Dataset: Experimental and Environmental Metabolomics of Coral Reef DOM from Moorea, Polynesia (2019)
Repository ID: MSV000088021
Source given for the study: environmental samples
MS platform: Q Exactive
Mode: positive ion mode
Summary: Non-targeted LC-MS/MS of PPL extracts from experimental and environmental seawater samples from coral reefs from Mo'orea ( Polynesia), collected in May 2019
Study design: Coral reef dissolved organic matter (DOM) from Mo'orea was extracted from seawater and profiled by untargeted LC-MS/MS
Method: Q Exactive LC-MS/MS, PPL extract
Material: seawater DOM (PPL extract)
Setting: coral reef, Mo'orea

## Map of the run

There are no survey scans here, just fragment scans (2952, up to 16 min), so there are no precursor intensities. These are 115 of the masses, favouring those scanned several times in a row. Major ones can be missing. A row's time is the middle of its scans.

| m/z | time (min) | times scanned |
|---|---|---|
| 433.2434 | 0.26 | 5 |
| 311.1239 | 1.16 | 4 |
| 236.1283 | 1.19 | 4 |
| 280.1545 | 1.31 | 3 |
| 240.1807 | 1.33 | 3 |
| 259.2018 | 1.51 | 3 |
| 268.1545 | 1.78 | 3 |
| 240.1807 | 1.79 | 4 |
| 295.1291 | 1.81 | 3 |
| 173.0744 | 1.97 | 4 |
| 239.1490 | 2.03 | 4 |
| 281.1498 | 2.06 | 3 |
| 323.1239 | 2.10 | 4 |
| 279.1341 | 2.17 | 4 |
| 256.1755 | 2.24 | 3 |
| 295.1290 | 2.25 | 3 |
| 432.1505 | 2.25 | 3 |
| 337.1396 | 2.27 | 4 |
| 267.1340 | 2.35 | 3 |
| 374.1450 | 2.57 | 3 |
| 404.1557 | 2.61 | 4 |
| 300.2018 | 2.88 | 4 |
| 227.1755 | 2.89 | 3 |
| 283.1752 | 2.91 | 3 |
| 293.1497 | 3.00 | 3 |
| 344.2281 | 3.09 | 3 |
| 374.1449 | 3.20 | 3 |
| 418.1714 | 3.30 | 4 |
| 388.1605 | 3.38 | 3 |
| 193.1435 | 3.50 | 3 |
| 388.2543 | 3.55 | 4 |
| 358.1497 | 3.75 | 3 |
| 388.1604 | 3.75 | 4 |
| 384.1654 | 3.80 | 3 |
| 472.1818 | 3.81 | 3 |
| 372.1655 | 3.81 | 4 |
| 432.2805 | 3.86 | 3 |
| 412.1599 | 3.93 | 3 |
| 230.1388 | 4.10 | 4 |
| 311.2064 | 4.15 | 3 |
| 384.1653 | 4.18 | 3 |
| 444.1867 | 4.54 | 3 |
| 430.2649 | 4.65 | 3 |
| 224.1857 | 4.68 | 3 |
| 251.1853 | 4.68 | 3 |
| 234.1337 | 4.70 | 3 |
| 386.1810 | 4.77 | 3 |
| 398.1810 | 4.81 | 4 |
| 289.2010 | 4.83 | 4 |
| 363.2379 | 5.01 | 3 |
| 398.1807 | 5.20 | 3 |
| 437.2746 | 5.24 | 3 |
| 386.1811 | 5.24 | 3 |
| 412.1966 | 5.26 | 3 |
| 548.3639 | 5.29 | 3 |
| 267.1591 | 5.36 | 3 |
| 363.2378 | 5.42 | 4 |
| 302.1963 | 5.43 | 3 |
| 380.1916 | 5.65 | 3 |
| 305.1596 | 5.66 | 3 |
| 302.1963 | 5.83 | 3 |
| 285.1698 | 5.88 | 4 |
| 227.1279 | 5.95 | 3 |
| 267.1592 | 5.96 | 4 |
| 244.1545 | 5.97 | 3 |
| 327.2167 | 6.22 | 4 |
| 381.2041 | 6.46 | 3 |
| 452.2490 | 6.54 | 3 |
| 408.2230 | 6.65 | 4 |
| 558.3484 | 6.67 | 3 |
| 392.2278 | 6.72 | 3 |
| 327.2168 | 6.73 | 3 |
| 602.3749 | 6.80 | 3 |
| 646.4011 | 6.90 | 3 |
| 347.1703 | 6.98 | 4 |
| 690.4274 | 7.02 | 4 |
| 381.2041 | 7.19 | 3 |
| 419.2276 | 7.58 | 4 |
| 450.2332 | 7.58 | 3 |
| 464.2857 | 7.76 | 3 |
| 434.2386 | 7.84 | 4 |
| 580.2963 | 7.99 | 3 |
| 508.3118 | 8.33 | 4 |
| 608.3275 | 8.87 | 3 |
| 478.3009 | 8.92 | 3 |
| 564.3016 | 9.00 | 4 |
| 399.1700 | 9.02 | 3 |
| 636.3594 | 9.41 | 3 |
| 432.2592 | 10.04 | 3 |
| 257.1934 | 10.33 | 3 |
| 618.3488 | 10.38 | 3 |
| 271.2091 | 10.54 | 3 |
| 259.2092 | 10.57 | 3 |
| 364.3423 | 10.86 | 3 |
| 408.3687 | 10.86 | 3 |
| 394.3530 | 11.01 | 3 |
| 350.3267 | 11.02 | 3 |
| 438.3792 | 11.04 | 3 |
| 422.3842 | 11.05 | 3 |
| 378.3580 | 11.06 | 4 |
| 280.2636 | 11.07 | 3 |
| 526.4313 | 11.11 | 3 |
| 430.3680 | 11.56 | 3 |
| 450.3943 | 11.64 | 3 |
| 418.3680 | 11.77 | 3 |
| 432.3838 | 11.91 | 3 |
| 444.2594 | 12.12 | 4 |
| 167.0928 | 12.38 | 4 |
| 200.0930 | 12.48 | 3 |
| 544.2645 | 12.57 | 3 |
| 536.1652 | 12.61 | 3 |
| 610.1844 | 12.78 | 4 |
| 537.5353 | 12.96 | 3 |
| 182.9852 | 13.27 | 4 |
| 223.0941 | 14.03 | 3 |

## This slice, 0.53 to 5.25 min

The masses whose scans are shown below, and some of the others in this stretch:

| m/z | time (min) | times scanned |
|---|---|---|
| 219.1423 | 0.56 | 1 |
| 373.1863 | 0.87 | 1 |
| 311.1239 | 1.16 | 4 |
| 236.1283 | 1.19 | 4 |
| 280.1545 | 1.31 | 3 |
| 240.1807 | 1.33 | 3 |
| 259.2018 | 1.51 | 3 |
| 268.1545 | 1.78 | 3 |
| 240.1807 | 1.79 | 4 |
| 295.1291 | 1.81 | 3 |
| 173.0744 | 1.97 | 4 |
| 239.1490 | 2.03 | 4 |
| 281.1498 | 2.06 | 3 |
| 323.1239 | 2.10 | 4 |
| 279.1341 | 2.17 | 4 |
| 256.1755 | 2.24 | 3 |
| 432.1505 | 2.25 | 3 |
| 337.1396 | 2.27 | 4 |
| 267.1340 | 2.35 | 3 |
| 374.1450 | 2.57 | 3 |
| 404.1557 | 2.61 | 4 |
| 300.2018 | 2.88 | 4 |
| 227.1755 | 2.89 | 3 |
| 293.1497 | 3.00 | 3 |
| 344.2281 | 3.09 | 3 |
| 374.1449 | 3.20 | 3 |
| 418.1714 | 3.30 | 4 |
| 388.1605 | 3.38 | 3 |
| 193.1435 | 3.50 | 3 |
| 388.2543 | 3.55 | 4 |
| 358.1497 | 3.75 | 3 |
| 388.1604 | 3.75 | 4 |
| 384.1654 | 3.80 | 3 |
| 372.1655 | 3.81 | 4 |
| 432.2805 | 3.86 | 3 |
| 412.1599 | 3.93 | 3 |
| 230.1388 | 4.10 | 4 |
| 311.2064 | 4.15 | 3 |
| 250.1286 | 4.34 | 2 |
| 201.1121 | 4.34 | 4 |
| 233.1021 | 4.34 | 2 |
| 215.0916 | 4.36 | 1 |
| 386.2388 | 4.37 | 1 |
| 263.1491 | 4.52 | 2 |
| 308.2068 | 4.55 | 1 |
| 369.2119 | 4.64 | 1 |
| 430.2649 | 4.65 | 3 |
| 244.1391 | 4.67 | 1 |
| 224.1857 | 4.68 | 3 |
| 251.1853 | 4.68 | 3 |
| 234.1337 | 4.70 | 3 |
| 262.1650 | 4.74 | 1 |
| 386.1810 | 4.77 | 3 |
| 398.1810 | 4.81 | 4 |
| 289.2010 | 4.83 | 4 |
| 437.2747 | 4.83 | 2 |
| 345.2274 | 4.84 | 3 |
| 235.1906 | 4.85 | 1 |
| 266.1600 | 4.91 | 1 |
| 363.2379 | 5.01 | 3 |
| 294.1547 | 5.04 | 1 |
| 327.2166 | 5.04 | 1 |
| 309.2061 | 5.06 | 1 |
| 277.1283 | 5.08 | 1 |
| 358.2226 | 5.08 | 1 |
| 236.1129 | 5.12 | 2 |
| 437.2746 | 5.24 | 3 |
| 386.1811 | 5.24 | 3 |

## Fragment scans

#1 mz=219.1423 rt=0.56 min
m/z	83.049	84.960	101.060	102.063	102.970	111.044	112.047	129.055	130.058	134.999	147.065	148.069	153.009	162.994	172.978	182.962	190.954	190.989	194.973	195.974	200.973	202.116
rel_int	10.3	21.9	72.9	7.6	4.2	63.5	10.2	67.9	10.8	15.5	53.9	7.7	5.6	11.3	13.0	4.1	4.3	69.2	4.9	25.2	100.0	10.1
Mass differences fit NH3 to 202.116. Ion formula C10H20NO4+; adduct and structure open. What was isolated is the M+1 isotope of that ion.

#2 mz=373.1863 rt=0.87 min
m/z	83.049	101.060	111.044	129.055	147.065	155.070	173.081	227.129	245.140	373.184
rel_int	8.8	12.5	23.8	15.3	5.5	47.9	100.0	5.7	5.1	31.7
Ion C18H29O8+, likely [M+H]+ of C18H28O8; structure open.
Ranked candidates for C18H28O8 [M+H]+:
- O=C1CCCCC(=O)OCCOC(=O)CCCCC(=O)OCCCCO1 (in silico), p=0.12
- O=C1CCCCC(=O)OCCCCOC(=O)CCC(=O)OCCCCO1 (in silico), p=0.03
- other, p=0.85

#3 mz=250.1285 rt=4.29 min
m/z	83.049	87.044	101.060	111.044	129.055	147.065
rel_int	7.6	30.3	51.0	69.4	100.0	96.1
Ion C10H20NO6+, likely [M+NH4]+ of C10H16O6; structure open.

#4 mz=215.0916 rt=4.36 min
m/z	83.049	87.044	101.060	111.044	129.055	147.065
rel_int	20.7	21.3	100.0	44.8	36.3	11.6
Elutes with scan 3, and together they fit one molecule, C10H16O6, as [M+NH4]+ there and [M+H-H2O]+ here. The ion is then C10H15O5+.
Ranked candidates for C10H14O5 [M+H]+:
- 6-(2-methylprop-2-enoyloxy)-6-oxohexanoic acid, C=C(C)C(=O)OC(=O)CCCCC(=O)O, p=0.08
- O=C(O)CCCCC(=O)OCC#CCO (in silico), p=0.06
- 6-but-2-enoyloxy-6-oxohexanoic acid, CC=CC(=O)OC(=O)CCCCC(=O)O, p=0.05
- other, p=0.81

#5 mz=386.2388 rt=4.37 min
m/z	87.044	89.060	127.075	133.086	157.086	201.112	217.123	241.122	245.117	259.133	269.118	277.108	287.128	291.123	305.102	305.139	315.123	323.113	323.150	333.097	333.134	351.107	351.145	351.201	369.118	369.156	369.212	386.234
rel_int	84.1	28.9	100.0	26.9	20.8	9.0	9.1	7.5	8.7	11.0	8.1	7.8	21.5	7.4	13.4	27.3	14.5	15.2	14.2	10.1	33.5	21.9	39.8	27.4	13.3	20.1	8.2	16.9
Ion C16H36NO9+, likely [M+NH4]+ of C16H32O9; structure open.

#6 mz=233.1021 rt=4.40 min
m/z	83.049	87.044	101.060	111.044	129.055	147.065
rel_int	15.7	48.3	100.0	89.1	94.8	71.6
Elutes with scan 3, and together they fit one molecule, C10H16O6, as [M+NH4]+ there and [M+H]+ here. The ion is then C10H17O6+.
Ranked candidates for C10H16O6 [M+H]+:
- 6-(3-carboxypropoxy)-6-oxohexanoic acid, O=C(O)CCCCC(=O)OCCCC(=O)O, p=0.21
- 3-ethyl-2,2-dihydroxy-1,4-dioxecane-5,10-dione, CCC1OC(=O)CCCCC(=O)OC1(O)O, p=0.04
- 2,2-dihydroxy-1,6-dioxacyclododecane-7,12-dione, O=C1CCCCC(=O)OC(O)(O)CCCO1, p=0.03
- other, p=0.72

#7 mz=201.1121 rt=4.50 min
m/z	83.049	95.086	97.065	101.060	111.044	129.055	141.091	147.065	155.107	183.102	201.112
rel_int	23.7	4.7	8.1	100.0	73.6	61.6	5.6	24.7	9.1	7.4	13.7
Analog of adipic acid (O=C(O)CCCCC(=O)O); mass difference +54.0470, +C4H6. Formula C10H16O4, [M+H]+. The formula is firmer than the structure.

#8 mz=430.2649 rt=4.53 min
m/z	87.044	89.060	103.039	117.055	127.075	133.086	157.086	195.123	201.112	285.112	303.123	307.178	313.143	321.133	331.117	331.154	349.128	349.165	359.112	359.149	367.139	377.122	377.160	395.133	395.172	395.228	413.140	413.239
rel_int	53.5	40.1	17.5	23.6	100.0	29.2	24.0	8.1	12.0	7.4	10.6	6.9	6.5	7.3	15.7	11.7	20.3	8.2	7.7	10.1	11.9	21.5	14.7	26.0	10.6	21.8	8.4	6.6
Ion C18H40NO10+, likely [M+NH4]+ of C18H36O10; structure open.

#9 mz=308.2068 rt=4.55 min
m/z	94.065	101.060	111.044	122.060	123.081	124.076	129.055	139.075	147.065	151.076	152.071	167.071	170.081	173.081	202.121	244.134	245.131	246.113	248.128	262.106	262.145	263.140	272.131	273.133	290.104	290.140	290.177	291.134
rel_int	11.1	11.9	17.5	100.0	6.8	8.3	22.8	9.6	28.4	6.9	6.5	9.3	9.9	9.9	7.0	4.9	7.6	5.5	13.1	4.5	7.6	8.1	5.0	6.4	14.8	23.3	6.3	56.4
Ion formula C14H30NO6+; adduct and structure open. Class: Fatty Acyls. This scan alone may not settle the call.

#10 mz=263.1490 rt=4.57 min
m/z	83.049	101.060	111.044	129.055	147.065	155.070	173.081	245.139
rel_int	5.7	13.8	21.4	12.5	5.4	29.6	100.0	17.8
Ion C12H23O6+, likely [M+H]+ of C12H22O6; structure open. Class: Fatty Acyls.

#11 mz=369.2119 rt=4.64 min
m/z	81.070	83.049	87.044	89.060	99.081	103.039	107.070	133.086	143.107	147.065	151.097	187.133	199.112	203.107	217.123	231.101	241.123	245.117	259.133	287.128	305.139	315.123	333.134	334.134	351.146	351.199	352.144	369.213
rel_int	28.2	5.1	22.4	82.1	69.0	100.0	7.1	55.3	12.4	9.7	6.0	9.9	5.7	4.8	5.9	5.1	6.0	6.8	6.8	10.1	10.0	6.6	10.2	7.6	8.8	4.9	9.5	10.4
Ion formula C16H33O9+; adduct and structure open.

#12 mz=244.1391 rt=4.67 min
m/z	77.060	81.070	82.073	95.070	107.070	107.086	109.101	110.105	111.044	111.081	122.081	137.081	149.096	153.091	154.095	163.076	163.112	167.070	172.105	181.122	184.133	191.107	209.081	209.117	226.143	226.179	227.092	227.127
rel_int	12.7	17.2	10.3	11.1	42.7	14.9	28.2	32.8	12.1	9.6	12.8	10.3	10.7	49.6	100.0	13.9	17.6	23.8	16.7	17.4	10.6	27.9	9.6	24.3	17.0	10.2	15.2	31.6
Fragments with one fitting formula: 137.081 C5H13O4+, 122.081 C4H12NO3+, 107.070 C4H11O3+, 77.060 C3H9O2+.

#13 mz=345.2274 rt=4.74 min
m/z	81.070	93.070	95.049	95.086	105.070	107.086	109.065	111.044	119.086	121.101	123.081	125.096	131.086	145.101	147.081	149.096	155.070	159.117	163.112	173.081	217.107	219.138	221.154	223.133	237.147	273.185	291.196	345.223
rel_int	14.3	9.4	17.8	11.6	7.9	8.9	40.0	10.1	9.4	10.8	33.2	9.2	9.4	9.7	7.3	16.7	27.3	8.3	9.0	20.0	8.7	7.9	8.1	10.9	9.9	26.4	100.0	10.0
Mass differences fit 3 H2O to 291.196. [M+H]+ of C18H32O6; a weak lead is delta14-9-PhytoF, CCC(O)C=CC(O)C1CC(O)C(CCCCCCCC(=O)O)O1 or something close to it.
Ranked candidates for C18H32O6 [M+H]+:
- delta14-9-PhytoF, CCC(O)C=CC(O)C1CC(O)C(CCCCCCCC(=O)O)O1, p=0.08
- FA 18:2+4O, CCC(O)C1CC(O)C(C=CC(O)CCCCCCCC(=O)O)O1, p=0.05
- delta14-10-PhytoF, CCC(O)C=CC1OC(C(O)CCCCCCCC(=O)O)CC1O, p=0.04
- other, p=0.83

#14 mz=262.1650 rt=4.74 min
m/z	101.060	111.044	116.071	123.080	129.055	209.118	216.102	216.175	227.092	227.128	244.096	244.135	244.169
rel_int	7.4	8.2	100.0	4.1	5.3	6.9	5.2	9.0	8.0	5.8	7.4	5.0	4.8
Ion formula C12H24NO5+; adduct and structure open.

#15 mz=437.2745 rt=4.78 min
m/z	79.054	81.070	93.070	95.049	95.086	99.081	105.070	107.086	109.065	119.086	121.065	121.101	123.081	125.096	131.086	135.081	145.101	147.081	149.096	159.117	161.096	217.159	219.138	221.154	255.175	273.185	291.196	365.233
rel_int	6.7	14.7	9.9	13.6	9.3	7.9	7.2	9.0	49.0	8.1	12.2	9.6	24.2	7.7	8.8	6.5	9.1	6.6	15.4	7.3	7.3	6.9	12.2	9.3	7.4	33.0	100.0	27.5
Ion C21H41O9+, likely [M+H]+ of C21H40O9; structure open.

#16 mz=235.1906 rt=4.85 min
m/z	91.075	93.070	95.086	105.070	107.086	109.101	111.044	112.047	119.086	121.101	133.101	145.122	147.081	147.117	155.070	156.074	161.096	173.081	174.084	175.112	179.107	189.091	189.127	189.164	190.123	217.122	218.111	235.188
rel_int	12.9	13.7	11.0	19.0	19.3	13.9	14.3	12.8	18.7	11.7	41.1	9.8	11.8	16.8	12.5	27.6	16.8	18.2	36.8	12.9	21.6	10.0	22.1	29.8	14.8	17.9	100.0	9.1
Best ion formula, uncertain: C12H27O4+. This scan alone may not settle the call. Much of the strong signal is not assigned to this ion.

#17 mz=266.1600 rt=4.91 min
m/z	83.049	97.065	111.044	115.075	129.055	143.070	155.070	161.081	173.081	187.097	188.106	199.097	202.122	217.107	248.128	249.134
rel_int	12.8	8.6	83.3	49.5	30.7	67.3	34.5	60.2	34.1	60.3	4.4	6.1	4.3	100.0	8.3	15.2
Ion C11H24NO6+, likely [M+NH4]+ of C11H20O6; structure open.
Ranked candidates for C11H20O6 [M+NH4]+:
- 6-O-[2-(2-hydroxyethoxy)ethyl] 1-O-methyl hexanedioate, COC(=O)CCCCC(=O)OCCOCCO (in silico), p=0.15
- O=C(O)CCCCCC(=O)OCCOCCO (in silico), p=0.03
- other, p=0.82

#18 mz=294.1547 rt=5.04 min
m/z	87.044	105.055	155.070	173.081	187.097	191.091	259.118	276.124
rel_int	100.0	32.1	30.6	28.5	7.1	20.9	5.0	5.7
Tentatively 3R-[3R-(3R-Hydroxybutyryloxy)-butyryloxy)buteric acid, CC(O)CC(=O)OC(C)CC(=O)OC(C)CC(=O)O (C12H20O7, [M+NH4]+). Class: Carboxylic acids and derivatives.
Ranked candidates for C12H20O7 [M+NH4]+:
- 3R-[3R-(3R-Hydroxybutyryloxy)-butyryloxy)buteric acid, CC(O)CC(=O)OC(C)CC(=O)OC(C)CC(=O)O, p=0.70
- other, p=0.30

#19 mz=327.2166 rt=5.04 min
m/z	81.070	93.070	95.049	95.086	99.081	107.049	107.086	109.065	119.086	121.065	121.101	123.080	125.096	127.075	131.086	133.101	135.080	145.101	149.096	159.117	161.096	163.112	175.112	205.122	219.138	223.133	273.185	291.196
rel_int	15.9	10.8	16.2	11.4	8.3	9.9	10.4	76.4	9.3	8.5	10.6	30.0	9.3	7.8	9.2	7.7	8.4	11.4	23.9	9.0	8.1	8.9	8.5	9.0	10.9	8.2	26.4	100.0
Mass differences fit 2 H2O to 291.196, 3 H2O to 273.185. Ion C18H31O5+, likely [M+H]+ of C18H30O5; structure open.

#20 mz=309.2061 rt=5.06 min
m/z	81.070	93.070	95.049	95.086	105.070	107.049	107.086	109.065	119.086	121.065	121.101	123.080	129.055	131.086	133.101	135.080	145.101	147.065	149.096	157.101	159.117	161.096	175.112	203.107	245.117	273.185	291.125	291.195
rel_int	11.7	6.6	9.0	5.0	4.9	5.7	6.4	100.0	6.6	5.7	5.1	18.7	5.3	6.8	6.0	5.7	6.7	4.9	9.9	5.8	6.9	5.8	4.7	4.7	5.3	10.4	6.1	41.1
Appears at about the same time as scan 19, and the two masses fit one molecule, C18H30O5, as [M+H]+ there and [M+H-H2O]+ here. Going by this scan only: Mass differences fit H2O to 291.195, 2 H2O to 273.185. [M+H]+ of C18H28O4; a weak lead is 16-B1-PhytoP (LMFA02030004), CCC(O)C=CC1=C(CCCCCCCC(=O)O)C(=O)CC1 or something close to it.

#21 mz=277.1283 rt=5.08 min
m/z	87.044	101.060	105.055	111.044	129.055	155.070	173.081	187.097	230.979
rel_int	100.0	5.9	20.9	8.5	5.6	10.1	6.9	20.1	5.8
Comes out with scan 18, and together they fit one molecule, C12H20O7, as [M+NH4]+ there and [M+H]+ here. That would make the ion C12H21O7+.
Ranked candidates for C12H20O7 [M+H]+:
- 3R-[3R-(3R-Hydroxybutyryloxy)-butyryloxy)buteric acid, CC(O)CC(=O)OC(C)CC(=O)OC(C)CC(=O)O, p=0.29
- other, p=0.71

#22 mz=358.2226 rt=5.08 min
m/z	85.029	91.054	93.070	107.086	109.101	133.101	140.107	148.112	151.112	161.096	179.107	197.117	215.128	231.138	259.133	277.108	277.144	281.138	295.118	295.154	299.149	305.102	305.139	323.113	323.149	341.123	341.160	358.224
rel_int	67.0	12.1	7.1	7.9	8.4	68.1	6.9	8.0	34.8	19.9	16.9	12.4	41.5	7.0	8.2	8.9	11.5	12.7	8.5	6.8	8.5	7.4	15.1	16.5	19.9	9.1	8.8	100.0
[M+H]+ of CAR 11:2;O2, C18H31NO6 (rule-based lipid annotation).

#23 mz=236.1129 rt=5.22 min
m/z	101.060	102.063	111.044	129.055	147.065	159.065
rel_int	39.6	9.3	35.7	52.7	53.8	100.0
Ion C9H18NO6+, likely [M+NH4]+ of C9H14O6; structure open.
Ranked candidates for C9H14O6 [M+NH4]+:
- triacetin, CC(=O)OCC(COC(C)=O)OC(C)=O, p=0.23
- 1,1-diacetyloxypropan-2-yl acetate, CC(=O)OC(C)C(OC(C)=O)OC(C)=O, p=0.09
- 6-(acetyloxymethoxy)-6-oxohexanoic acid, CC(=O)OCOC(=O)CCCCC(=O)O, p=0.09
- 3,3-diacetyloxypropyl acetate, CC(=O)OCCC(OC(C)=O)OC(C)=O, p=0.05
- other, p=0.54

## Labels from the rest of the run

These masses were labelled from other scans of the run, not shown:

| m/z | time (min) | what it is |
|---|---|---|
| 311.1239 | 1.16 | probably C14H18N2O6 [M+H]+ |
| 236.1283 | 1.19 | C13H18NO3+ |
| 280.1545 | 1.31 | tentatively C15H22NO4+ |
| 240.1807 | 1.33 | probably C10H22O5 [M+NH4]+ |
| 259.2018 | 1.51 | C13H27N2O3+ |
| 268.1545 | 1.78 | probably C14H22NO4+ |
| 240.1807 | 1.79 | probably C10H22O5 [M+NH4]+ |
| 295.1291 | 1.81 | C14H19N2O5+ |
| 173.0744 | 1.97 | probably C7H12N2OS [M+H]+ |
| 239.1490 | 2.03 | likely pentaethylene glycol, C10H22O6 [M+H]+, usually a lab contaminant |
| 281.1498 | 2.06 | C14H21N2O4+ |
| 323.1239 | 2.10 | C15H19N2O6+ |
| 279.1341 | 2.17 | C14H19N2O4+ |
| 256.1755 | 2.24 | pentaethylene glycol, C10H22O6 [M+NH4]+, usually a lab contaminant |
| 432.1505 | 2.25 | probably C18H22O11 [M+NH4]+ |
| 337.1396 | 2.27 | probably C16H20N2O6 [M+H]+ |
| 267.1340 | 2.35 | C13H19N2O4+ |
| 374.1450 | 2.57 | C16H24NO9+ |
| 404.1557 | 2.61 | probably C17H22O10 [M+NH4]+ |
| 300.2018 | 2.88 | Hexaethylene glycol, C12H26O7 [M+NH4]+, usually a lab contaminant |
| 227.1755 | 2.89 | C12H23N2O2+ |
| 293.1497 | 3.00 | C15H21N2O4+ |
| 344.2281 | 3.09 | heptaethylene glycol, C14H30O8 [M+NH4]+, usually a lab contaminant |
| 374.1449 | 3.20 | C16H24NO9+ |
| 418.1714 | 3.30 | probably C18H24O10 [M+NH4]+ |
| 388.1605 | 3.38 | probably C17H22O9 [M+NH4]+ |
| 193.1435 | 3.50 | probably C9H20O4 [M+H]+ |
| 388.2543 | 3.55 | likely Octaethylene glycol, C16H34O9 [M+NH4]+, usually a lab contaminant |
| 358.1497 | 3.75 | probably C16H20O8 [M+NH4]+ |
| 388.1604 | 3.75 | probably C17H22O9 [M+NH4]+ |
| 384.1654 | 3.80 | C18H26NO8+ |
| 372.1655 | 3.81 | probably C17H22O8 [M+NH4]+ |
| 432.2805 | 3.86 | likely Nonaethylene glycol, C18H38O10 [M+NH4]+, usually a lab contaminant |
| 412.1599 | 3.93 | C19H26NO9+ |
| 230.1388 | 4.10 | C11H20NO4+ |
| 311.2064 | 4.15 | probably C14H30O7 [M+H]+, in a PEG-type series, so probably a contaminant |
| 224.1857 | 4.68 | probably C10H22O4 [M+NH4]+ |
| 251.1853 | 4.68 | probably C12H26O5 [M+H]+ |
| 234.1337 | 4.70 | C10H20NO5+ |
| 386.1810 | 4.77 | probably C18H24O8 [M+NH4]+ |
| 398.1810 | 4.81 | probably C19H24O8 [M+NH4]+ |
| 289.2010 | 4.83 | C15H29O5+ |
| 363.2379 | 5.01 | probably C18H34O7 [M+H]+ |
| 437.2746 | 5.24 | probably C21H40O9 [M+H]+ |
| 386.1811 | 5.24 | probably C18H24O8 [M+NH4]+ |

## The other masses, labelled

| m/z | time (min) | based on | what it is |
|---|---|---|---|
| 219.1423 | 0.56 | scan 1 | perhaps an isotope peak of C10H20NO4+ |
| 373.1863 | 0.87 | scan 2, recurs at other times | probably C18H28O8 [M+H]+ (perhaps background, or a peak's tail) |
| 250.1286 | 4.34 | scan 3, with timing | probably [M+NH4]+ of the molecule that gives 233.1021 (C10H16O6) |
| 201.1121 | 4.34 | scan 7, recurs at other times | probably C10H16O4 [M+H]+ (perhaps background, or a peak's tail) |
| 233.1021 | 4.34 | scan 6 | probably C10H16O6 [M+H]+ |
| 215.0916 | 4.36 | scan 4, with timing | probably [M+H-H2O]+ of the molecule that gives 233.1021 (C10H16O6) |
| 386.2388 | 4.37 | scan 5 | probably C16H32O9 [M+NH4]+, in a PEG-type series, so probably a contaminant |
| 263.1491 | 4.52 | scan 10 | probably C12H22O6 [M+H]+ |
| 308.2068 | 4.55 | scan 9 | probably C14H30NO6+ |
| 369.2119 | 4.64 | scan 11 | C16H33O9+ |
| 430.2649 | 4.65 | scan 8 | probably C18H36O10 [M+NH4]+, in a PEG-type series, so probably a contaminant |
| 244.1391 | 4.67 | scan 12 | not assigned |
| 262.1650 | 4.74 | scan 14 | C12H24NO5+ |
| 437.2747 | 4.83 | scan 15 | probably C21H40O9 [M+H]+ |
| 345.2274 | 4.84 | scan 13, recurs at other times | tentatively delta14-9-PhytoF or an isomer, C18H32O6 [M+H]+ (perhaps background, or a peak's tail) |
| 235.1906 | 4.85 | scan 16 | tentatively C12H27O4+ (the spectrum may be mixed) |
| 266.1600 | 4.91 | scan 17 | probably C11H20O6 [M+NH4]+ |
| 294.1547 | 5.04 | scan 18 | tentatively 3R-[3R-(3R-Hydroxybutyryloxy)-butyryloxy)buteric acid, C12H20O7 [M+NH4]+ |
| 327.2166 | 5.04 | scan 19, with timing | probably [M+H-2H2O]+ of the molecule that gives 363.2379 (C18H34O7) |
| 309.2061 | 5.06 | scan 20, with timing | tentatively 16-B1-PhytoP (LMFA02030004) or an isomer, C18H28O4 [M+H]+, though it may just be [M+H-H2O]+ of the molecule that gives 327.2166 (C18H30O5) |
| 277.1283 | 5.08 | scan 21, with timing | probably [M+H]+ of the molecule that gives 294.1547 (C12H20O7) |
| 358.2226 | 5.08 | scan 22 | CAR 11:2;O2, C18H31NO6 [M+H]+ |
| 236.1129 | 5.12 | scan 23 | probably C9H14O6 [M+NH4]+ |

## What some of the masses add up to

- At 4.34 min, 3 masses probably come from one molecule, C10H16O6: 233.1021 [M+H]+, 250.1286 [M+NH4]+ and 215.0916 [M+H-H2O]+.
- At 5.01 min, 2 masses probably come from one molecule, C18H34O7: 363.2379 [M+H]+ and 327.2166 [M+H-2H2O]+.
- At 5.04 min, 2 masses probably come from one molecule, tentatively 3R-[3R-(3R-Hydroxybutyryloxy)-butyryloxy)buteric acid (C12H20O7): 294.1547 [M+NH4]+ and 277.1283 [M+H]+.